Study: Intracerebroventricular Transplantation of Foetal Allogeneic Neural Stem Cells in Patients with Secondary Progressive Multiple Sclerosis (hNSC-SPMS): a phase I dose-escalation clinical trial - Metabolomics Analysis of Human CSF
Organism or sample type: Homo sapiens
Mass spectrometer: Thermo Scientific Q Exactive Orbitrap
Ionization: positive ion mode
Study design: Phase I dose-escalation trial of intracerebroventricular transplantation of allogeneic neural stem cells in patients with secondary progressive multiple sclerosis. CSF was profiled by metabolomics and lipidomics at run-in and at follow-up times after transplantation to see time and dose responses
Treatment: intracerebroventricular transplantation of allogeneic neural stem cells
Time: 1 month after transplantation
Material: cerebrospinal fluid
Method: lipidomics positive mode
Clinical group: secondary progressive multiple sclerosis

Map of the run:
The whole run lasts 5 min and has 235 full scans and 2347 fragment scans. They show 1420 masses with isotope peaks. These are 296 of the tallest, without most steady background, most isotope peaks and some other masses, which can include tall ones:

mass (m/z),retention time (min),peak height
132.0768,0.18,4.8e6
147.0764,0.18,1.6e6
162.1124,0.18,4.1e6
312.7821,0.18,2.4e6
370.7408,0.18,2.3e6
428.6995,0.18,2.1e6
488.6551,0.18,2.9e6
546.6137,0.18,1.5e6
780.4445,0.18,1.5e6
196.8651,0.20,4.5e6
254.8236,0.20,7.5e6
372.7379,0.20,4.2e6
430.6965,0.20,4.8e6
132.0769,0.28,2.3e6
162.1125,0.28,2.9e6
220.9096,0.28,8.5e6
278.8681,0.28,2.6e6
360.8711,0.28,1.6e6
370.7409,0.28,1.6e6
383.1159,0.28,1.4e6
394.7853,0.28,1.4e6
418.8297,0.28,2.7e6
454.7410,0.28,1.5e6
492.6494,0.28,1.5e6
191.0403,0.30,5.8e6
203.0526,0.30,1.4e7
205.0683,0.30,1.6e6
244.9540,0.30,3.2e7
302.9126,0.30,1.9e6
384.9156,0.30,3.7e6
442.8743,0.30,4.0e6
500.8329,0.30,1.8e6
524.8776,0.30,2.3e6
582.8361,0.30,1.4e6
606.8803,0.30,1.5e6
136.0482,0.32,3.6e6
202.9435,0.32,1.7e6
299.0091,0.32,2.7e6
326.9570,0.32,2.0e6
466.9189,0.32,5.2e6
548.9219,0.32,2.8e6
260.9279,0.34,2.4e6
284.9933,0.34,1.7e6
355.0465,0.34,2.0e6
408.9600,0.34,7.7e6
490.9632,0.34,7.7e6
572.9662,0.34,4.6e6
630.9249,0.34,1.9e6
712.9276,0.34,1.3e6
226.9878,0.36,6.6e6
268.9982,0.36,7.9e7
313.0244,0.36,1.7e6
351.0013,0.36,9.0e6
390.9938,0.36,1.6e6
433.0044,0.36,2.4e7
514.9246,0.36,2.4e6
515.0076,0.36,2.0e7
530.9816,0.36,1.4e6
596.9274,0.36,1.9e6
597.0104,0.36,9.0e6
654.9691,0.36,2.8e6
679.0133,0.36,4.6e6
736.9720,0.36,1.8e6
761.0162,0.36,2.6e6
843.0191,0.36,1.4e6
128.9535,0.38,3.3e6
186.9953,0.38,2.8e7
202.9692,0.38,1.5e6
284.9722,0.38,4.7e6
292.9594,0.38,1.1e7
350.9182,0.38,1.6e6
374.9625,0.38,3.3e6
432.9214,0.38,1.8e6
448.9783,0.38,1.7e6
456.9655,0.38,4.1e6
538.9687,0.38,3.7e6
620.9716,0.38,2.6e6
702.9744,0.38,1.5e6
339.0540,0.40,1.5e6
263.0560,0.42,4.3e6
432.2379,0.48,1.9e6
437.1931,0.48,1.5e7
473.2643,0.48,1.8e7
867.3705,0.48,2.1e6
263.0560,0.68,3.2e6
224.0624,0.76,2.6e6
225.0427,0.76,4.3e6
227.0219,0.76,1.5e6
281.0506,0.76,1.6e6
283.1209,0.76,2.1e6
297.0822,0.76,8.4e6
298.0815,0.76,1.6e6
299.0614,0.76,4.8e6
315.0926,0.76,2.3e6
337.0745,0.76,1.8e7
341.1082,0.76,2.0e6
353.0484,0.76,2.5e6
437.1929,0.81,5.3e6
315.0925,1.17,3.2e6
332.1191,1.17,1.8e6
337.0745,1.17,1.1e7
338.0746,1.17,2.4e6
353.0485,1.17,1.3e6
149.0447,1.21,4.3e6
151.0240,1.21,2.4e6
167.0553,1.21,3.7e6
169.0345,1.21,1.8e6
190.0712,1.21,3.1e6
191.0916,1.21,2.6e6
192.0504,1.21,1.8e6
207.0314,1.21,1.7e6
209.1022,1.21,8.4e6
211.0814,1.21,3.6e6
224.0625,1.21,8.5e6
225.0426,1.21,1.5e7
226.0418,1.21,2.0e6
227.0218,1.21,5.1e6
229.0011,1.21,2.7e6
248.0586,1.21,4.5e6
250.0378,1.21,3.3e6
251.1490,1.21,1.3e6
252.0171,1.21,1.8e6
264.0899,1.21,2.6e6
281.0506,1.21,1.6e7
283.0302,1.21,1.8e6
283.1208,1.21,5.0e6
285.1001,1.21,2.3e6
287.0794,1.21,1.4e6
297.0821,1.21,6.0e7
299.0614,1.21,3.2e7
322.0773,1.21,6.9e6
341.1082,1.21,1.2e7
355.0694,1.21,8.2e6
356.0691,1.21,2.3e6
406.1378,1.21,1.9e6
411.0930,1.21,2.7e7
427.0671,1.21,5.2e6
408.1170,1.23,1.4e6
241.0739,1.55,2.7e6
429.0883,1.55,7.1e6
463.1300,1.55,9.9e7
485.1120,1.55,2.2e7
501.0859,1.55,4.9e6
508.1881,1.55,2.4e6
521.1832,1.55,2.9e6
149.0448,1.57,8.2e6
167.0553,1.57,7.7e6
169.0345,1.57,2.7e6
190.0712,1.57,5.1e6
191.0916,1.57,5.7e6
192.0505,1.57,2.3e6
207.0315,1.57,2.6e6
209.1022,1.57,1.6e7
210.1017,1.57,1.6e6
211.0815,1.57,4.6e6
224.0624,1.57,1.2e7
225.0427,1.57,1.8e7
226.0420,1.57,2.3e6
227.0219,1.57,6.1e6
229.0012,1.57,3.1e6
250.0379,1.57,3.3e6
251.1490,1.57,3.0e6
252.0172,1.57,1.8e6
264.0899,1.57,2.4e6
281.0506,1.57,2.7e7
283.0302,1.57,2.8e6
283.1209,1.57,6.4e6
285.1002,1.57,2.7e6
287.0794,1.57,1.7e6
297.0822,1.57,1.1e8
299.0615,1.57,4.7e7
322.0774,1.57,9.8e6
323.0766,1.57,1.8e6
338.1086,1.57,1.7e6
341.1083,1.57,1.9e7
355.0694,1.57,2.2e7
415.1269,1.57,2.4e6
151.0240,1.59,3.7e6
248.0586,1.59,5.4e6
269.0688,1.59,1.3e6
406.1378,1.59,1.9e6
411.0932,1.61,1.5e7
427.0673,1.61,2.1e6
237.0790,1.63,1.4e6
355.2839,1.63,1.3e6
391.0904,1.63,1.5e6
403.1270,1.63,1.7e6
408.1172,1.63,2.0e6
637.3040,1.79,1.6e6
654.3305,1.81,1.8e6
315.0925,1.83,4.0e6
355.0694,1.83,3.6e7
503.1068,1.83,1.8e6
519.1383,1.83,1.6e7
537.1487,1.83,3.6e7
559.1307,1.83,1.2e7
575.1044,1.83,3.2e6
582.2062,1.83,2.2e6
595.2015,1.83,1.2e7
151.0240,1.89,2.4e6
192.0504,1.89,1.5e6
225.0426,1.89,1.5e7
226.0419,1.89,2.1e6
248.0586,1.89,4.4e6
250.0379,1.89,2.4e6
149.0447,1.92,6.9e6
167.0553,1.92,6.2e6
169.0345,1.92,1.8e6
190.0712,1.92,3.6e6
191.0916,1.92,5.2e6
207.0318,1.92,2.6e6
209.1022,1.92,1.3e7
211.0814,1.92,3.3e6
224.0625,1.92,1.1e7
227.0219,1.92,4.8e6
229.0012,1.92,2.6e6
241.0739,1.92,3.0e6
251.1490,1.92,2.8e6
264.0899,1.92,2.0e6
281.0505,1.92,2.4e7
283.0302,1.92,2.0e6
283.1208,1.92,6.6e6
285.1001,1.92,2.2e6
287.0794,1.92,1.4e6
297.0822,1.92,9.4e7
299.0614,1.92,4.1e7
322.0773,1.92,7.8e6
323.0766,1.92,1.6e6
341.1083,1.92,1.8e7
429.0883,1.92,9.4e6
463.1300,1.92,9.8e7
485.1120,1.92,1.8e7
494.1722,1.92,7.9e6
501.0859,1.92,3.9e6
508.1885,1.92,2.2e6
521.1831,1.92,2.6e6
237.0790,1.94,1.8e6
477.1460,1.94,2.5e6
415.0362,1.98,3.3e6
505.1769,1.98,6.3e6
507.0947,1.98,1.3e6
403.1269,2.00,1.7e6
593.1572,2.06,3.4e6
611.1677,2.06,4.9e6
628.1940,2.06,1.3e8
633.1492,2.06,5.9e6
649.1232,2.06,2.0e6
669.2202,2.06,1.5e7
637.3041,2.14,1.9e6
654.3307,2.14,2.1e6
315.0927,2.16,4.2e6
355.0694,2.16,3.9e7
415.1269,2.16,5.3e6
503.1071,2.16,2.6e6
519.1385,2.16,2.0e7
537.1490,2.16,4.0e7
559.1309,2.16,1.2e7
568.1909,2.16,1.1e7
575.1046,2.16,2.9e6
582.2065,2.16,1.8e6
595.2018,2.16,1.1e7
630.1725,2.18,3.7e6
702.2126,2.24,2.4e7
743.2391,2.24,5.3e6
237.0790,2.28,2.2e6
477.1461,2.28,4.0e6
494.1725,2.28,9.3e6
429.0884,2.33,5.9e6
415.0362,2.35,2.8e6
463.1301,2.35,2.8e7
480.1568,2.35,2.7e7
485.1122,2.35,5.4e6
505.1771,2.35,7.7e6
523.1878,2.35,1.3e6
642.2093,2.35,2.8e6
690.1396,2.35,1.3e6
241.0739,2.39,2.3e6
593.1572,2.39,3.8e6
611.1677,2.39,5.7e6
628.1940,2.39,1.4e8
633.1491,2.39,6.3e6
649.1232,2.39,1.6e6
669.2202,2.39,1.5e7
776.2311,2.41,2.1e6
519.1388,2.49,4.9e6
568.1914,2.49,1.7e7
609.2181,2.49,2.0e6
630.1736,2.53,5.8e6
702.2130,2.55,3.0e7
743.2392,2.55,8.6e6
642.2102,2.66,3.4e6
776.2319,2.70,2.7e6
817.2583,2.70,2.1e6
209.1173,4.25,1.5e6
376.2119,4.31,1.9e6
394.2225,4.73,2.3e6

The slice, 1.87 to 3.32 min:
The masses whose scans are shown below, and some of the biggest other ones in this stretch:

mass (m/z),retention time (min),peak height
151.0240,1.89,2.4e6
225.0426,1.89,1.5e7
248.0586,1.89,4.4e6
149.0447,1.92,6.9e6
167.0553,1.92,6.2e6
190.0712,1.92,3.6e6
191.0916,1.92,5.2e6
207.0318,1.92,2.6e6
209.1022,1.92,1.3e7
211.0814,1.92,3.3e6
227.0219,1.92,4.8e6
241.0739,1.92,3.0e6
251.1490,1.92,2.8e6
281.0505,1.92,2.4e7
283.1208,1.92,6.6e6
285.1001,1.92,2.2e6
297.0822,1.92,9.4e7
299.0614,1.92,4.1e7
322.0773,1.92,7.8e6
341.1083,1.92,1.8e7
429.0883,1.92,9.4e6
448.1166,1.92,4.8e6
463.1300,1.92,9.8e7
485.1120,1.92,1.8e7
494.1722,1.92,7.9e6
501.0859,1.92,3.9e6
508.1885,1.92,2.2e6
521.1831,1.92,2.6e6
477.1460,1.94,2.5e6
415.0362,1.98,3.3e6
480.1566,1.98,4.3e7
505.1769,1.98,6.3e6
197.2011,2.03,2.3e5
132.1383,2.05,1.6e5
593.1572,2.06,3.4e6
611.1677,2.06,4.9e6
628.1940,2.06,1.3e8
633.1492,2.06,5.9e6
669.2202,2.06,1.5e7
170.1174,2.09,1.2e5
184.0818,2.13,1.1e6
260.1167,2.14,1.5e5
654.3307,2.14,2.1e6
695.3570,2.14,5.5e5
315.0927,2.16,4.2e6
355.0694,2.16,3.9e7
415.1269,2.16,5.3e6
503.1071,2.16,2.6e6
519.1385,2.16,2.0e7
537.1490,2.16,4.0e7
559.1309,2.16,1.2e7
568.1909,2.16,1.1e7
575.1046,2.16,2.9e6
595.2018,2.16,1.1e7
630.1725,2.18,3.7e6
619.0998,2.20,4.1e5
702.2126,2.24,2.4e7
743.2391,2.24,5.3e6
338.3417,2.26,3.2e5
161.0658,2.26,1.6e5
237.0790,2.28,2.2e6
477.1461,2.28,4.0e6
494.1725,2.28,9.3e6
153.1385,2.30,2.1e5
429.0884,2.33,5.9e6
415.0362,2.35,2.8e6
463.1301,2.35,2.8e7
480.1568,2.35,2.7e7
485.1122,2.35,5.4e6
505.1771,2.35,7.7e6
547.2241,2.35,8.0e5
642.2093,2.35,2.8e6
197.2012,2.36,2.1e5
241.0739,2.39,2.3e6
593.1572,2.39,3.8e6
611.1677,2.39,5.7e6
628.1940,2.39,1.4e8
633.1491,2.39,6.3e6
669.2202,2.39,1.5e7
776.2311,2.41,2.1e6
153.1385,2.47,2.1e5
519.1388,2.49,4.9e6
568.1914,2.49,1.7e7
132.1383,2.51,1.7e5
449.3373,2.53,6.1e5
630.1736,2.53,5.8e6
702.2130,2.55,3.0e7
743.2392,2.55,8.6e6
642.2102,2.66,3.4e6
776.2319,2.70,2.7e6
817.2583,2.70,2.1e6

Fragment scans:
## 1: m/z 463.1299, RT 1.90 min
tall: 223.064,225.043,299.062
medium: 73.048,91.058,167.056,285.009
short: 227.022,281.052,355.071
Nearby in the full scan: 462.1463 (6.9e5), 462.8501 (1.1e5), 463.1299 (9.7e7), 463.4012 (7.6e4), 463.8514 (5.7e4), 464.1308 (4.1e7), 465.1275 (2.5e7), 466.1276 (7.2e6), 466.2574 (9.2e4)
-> Likely siloxane background ion. (p = 0.90)

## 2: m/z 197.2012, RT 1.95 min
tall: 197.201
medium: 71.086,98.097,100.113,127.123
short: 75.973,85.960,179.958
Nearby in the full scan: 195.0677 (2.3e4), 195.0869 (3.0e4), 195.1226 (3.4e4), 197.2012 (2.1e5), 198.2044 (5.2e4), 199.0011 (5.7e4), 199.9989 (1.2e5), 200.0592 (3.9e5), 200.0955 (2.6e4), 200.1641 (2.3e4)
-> Peaks explained: 127.123 C7H15N2+, 100.113 C6H14N+, 98.097 C6H12N+, 71.086 C5H11+. The ion is C12H25N2+. (p = 0.99)

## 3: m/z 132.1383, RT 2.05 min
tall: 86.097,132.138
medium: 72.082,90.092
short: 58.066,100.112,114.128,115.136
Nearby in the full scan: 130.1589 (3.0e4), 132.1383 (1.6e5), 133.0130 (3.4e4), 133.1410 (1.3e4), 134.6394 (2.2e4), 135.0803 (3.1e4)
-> Assigned product ions: 90.092 C4H12NO+, 86.097 C5H12N+, 72.082 C4H10N+. The ion is C7H18NO+. (p = 1.00)

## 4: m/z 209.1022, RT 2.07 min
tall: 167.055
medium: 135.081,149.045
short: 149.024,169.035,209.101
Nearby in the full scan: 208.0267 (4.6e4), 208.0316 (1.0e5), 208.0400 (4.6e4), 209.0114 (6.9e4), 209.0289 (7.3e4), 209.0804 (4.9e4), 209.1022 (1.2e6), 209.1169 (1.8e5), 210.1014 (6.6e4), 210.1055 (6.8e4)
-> Precursor loses C3H6 to 167.055. Assigned ions: 167.055 C5H11O6+, 149.045 C5H9O5+. Best ion formula, uncertain: C8H17O6+. (p = 0.56).
Structure candidates for C8H16O6 [M+H]+, most likely first:
- propan-2-yl (2S,3R,4R)-2,3,4,5-tetrahydroxypentanoate, CC(C)OC(=O)C(O)C(O)C(O)CO: 19%
- not listed: 81%

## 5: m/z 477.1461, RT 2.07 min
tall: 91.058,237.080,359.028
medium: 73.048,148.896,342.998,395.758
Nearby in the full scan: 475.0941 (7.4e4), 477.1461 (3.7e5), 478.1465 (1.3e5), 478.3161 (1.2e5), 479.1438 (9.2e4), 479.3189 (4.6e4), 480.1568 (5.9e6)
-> Likely siloxane background ion. A better scan would help confirm this. (p = 0.93)

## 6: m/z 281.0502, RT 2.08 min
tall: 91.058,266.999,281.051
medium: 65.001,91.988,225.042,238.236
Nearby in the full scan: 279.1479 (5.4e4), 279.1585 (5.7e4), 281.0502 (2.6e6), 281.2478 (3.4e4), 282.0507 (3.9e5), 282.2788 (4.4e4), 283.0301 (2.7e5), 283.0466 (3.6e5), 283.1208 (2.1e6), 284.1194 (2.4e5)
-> Likely siloxane background ion. (p = 0.95)

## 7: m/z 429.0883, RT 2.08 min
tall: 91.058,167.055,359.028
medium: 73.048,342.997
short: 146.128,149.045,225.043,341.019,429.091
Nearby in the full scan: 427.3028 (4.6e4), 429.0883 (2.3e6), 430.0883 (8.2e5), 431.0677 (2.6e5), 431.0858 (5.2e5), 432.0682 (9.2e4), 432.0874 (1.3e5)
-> Likely siloxane background ion. (p = 0.95)

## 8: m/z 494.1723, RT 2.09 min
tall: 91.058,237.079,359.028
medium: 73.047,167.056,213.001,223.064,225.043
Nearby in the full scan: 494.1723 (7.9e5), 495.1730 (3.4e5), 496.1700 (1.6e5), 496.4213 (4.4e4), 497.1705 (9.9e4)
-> Likely siloxane background ion. (p = 0.95)

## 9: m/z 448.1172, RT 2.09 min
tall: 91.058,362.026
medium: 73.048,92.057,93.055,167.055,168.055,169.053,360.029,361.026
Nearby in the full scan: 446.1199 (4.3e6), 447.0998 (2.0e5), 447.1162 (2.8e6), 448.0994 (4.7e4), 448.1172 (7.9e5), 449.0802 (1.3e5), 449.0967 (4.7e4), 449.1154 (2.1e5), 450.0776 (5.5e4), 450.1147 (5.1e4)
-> Likely metal adduct ion. (p = 0.54)

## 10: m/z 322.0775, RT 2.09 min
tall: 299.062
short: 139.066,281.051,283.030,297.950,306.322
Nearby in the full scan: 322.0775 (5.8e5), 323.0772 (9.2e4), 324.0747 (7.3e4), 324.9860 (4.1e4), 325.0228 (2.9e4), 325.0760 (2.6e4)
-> Likely siloxane background ion. (p = 0.95)

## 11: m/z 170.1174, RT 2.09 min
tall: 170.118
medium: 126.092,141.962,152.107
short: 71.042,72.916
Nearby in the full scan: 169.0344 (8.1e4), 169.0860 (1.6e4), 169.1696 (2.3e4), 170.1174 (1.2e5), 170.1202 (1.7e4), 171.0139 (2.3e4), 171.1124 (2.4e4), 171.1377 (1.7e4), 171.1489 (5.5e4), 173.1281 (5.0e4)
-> Assigned ions: 152.107 C9H14NO+, 126.092 C7H12NO+. The ion is C9H16NO2+. (p = 0.98)

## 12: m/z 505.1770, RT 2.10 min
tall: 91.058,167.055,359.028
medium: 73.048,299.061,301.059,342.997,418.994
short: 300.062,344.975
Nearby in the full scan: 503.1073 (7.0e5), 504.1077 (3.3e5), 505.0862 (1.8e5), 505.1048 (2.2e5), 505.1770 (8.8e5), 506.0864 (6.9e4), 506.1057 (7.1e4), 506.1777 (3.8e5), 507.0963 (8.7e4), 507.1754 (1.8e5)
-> Likely siloxane background ion. (p = 0.95)

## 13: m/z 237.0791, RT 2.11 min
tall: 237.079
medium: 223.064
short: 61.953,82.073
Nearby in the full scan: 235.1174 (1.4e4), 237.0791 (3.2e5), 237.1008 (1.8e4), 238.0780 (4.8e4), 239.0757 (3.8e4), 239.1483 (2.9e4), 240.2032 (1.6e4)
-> Best ion formula, uncertain: C12H14ClN2O+. (p = 0.54)

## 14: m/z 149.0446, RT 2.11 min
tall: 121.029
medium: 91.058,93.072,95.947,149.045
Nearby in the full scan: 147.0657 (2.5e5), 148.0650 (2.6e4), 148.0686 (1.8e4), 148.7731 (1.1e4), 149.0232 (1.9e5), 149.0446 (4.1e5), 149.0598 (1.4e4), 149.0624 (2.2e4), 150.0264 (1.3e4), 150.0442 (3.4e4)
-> Elutes with scan 4, which has this ion among its fragments, so it may be a piece formed before the scan. Without that clue: Best ion formula, uncertain: C5H9O5+. A better scan would help confirm this.

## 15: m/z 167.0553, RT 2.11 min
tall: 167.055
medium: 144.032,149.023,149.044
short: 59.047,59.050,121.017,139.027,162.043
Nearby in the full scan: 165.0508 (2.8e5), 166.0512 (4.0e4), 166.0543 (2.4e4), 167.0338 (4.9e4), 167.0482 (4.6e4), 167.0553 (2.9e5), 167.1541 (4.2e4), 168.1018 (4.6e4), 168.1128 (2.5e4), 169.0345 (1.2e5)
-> Comes out with scan 4, whose fragments include this mass, so it may be a piece formed before the scan. Without that clue: Precursor loses H2O to 149.044. The ion is C5H11O6+. A better scan would help confirm this.

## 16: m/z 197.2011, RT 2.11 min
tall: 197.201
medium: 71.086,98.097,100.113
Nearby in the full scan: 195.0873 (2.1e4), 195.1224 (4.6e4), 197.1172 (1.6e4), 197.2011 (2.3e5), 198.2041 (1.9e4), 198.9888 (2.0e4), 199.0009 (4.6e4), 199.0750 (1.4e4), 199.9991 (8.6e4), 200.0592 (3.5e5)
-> Fragments: 100.113 C6H14N+, 98.097 C6H12N+, 71.086 C5H11+. Best ion formula, uncertain: C12H25N2+. (p = 0.81)

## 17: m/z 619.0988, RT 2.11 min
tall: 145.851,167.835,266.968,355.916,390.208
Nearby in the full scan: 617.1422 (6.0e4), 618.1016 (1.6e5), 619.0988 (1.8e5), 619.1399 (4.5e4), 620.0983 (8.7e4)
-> Likely inorganic or metal-containing ion. (p = 0.65)

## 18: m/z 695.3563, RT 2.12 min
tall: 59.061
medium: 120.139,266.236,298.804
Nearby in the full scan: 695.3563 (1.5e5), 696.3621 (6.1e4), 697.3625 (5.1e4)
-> Best ion formula, uncertain: C35H57N2O8P2+. This ion alone may not settle the call. (p = 0.73)

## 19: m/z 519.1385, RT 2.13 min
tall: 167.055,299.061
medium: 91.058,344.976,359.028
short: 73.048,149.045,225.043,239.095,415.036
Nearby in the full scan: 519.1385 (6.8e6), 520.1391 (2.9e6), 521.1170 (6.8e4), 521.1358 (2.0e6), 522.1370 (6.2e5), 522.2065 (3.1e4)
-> Likely siloxane background ion. (p = 0.95)

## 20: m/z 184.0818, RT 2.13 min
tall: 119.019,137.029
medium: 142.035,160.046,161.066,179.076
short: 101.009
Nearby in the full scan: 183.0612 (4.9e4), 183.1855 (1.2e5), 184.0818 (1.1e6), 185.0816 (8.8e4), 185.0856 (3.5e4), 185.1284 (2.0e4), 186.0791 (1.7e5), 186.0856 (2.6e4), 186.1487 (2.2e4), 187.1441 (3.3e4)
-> Probably not a sample metabolite as such: magnesium adduct ion, MgC7H14NO3+. (p = 0.67)

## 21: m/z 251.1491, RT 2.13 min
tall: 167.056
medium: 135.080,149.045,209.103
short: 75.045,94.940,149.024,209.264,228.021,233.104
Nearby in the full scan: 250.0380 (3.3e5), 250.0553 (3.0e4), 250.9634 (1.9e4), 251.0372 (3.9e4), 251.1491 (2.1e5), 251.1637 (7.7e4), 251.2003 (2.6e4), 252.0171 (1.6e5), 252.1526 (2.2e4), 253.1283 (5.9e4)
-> Precursor loses C3H6 to 209.103. Formula: undetermined. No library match.

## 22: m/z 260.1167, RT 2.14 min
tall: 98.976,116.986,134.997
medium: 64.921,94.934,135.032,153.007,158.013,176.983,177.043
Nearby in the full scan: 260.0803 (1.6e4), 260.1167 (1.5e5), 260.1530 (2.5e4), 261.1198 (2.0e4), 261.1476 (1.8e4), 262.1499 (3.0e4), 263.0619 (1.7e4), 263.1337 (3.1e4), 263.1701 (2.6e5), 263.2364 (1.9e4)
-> Probably not a sample metabolite as such: calcium adduct ion, CaC10H22NO4+. (p = 0.93)

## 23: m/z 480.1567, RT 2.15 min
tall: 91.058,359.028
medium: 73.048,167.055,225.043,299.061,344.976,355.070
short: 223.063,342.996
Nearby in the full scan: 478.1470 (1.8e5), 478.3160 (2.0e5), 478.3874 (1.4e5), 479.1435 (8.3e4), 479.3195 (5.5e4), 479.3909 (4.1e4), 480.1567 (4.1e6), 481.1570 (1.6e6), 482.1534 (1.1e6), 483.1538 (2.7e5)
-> Likely siloxane background ion. (p = 0.95)

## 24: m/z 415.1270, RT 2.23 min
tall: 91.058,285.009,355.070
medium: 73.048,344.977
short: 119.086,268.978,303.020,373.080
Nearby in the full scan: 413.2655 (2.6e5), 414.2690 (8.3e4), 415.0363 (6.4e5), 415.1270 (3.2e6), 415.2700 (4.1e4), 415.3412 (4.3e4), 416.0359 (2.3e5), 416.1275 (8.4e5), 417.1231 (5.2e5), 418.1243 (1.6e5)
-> Likely siloxane background ion. (p = 0.95)

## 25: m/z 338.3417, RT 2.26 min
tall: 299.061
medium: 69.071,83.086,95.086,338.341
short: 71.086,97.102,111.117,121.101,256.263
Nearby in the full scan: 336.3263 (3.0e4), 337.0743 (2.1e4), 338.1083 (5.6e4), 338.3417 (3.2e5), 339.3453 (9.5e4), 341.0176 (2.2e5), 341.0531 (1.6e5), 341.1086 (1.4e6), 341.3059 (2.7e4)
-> Assigned ions: 121.101 C9H13+, 111.117 C8H15+, 95.086 C7H11+, 83.086 C6H11+, 71.086 C5H11+, 69.071 C5H9+. The ion is C22H44NO+. Some main peaks are unassigned, so the spectrum may be mixed.

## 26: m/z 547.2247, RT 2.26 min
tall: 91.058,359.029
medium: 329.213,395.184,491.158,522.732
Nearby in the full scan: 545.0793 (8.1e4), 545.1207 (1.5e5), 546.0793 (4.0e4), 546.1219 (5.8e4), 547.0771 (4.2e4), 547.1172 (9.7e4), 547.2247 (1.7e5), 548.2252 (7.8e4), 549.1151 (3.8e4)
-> Likely siloxane background ion. A better scan would help confirm this. (p = 0.93)

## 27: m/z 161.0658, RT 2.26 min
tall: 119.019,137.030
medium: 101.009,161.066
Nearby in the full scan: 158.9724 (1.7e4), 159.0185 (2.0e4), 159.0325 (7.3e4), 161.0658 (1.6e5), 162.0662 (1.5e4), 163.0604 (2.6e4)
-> Probably not a sample metabolite as such: magnesium adduct ion, MgC5H13O4+. (p = 0.81)

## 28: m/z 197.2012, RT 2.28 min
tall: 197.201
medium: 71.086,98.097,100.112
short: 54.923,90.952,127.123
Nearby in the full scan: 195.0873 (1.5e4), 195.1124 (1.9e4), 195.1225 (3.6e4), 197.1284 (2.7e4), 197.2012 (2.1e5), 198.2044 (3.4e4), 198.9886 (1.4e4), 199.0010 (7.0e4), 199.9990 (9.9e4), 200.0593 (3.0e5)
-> Peaks explained: 127.123 C7H15N2+, 100.112 C6H14N+, 98.097 C6H12N+, 71.086 C5H11+. The ion is C12H25N2+. (p = 0.99)

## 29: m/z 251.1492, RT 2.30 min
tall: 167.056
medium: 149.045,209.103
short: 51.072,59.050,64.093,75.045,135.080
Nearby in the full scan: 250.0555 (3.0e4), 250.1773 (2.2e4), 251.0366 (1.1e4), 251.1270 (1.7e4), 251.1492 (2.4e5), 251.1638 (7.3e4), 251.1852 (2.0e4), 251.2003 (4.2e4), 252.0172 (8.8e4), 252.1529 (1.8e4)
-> Precursor loses C3H6 to 209.103. Formula: undetermined. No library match.

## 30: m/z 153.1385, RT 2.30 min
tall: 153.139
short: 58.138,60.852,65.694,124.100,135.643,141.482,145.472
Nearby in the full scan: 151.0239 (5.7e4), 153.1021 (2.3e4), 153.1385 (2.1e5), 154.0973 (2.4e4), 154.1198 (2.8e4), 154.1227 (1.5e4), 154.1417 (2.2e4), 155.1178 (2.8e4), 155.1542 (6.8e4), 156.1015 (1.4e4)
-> The ion is C9H17N2+. A better scan would help confirm this.

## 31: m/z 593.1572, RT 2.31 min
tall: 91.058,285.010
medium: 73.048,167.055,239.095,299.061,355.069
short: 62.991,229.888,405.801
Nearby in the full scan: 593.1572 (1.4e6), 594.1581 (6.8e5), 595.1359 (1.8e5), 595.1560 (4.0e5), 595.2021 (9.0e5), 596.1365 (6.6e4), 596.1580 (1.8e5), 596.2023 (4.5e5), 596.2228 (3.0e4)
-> Likely siloxane background ion. (p = 0.95)

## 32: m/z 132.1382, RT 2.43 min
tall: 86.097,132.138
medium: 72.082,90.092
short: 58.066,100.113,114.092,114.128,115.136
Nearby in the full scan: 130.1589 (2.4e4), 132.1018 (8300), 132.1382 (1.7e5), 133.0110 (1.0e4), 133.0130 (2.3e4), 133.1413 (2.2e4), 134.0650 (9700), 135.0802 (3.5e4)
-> Fragments: 114.128 C7H16N+, 100.113 C6H14N+, 90.092 C4H12NO+, 86.097 C5H12N+, 72.082 C4H10N+, 58.066 C3H8N+. The ion is C7H18NO+. (p = 1.00)

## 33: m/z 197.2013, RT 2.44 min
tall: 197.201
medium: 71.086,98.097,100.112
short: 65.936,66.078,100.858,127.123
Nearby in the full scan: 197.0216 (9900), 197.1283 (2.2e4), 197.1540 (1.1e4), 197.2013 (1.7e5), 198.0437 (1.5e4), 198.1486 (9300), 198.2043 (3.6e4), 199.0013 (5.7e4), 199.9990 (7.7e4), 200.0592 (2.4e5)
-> Assigned product ions: 100.112 C6H14N+, 71.086 C5H11+. The ion is C12H25N2+. (p = 0.99)

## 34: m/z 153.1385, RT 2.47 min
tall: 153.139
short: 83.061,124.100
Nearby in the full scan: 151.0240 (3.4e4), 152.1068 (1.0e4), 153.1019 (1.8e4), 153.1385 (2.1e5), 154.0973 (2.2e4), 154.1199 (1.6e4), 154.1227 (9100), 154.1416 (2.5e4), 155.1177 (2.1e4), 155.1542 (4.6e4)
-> The ion is C9H17N2+. (p = 1.00)

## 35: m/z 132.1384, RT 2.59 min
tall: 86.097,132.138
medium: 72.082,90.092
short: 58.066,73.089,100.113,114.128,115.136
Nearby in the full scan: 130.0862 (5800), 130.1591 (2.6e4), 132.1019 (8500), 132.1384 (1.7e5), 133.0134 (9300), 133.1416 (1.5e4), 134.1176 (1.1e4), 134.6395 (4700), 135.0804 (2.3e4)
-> The ion is C7H18NO+. (p = 1.00)

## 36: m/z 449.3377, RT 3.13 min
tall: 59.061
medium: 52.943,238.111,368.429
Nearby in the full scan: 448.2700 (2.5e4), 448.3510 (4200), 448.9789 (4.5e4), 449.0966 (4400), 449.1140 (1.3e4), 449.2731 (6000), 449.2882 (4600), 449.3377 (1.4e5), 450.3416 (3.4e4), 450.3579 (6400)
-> Best ion formula, uncertain: C26H45N2O4+. A better scan would help confirm this. (p = 0.85).
Structure candidates, most likely first:
- Malyngamide H, C=C(CCNC(=O)CCC=CCC(CCCCCCC)OC)C12OC1CC=C(C)C2=O as [M+NH4]+: 6%
- CC(=NO)NC(=O)CCC(C)C1CCC2C3C(O)CC4CC(O)CCC4(C)C3CCC12C as [M+H]+: 3%
- Pellasoren A, CCC=C(OC)C(=O)NC(C)C=C(C)C=C(C)C=CCC(C)C1OC(=O)C(C)CC1C as [M+NH4]+: 3%
- not listed: 88%

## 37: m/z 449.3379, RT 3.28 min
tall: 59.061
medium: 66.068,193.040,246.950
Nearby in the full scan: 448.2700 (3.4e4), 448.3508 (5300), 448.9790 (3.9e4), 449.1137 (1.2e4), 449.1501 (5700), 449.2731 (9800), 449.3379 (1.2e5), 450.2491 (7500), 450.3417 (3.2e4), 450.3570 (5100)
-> Best ion formula, uncertain: C26H45N2O4+. A better scan would help confirm this. (p = 0.77)

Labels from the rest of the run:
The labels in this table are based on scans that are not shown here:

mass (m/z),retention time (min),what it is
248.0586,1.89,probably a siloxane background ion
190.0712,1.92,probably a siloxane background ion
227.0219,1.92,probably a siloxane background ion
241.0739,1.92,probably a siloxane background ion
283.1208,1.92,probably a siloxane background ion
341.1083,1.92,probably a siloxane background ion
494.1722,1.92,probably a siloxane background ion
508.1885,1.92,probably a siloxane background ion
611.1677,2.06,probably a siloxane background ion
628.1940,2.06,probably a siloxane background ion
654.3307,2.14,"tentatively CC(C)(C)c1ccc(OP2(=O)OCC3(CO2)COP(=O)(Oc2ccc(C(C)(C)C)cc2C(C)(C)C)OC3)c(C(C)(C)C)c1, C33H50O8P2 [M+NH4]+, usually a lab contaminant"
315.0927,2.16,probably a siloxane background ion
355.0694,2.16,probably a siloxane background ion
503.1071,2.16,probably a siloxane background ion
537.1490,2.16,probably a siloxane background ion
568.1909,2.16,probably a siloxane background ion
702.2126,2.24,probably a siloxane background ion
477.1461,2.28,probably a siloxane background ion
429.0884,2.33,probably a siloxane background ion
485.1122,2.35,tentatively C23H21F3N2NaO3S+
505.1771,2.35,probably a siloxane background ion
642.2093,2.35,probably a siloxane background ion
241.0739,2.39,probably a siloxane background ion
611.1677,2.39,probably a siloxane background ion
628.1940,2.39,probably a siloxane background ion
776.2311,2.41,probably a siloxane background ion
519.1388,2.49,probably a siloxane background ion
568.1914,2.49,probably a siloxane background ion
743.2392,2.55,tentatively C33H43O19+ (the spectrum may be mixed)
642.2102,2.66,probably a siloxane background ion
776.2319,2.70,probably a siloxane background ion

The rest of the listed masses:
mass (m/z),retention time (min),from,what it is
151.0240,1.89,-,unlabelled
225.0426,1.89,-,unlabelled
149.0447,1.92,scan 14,tentatively C5H9O5+
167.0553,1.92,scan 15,probably C5H11O6+
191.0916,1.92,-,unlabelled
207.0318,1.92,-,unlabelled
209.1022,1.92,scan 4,tentatively C8H17O6+
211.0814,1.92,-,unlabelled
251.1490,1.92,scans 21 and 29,unlabelled
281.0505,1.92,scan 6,probably a siloxane background ion
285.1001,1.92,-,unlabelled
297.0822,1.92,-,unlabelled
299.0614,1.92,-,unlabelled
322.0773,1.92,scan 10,probably a siloxane background ion
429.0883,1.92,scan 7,probably a siloxane background ion
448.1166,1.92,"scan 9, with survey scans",probably an isotope peak of 445.1195
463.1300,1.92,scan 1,probably a siloxane background ion
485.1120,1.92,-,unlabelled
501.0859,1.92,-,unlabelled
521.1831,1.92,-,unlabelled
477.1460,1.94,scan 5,probably a siloxane background ion
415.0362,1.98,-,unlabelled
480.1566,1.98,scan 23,probably a siloxane background ion
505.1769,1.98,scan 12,probably a siloxane background ion
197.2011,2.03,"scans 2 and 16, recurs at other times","C12H25N2+ (perhaps background, or a peak's tail)"
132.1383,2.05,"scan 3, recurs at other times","C7H18NO+ (perhaps background, or a peak's tail)"
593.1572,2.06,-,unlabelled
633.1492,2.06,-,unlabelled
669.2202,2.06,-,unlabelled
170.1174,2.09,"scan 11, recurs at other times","C9H16NO2+ (perhaps background, or a peak's tail)"
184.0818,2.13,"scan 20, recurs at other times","probably a magnesium adduct ion (perhaps background, or a peak's tail)"
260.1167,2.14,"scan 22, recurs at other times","probably a calcium adduct ion (perhaps background, or a peak's tail)"
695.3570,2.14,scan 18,tentatively C35H57N2O8P2+
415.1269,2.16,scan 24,probably a siloxane background ion
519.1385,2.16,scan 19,probably a siloxane background ion
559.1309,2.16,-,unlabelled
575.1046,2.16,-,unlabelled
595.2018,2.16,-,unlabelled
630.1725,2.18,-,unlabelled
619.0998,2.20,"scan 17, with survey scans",probably an isotope peak of 618.1010
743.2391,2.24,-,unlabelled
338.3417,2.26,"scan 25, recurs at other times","probably C22H44NO+ (the spectrum may be mixed) (perhaps background, or a peak's tail)"
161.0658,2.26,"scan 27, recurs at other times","probably a magnesium adduct ion (perhaps background, or a peak's tail)"
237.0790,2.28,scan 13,tentatively C12H14ClN2O+
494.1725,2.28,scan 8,probably a siloxane background ion
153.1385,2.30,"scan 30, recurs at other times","probably C9H17N2+ (perhaps background, or a peak's tail)"
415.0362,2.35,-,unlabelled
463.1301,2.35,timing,probably [M+H]+ of the molecule that gives 485.1122 (tentatively C23H21F3N2O3S)
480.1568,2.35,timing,probably [M+NH4]+ of the molecule that gives 485.1122 (tentatively C23H21F3N2O3S)
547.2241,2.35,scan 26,probably a siloxane background ion
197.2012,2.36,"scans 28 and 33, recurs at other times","C12H25N2+ (perhaps background, or a peak's tail)"
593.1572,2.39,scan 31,probably a siloxane background ion
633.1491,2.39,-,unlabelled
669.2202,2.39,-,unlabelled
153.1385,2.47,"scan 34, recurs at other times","C9H17N2+ (perhaps background, or a peak's tail)"
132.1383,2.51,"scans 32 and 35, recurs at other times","C7H18NO+ (perhaps background, or a peak's tail)"
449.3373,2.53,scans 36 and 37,tentatively C26H45N2O4+
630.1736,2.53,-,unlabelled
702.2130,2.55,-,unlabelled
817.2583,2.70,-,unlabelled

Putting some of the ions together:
- At 2.35 min, 3 masses probably come from one molecule, C23H21F3N2O3S: 485.1122 [M+Na]+, 463.1301 [M+H]+ and 480.1568 [M+NH4]+.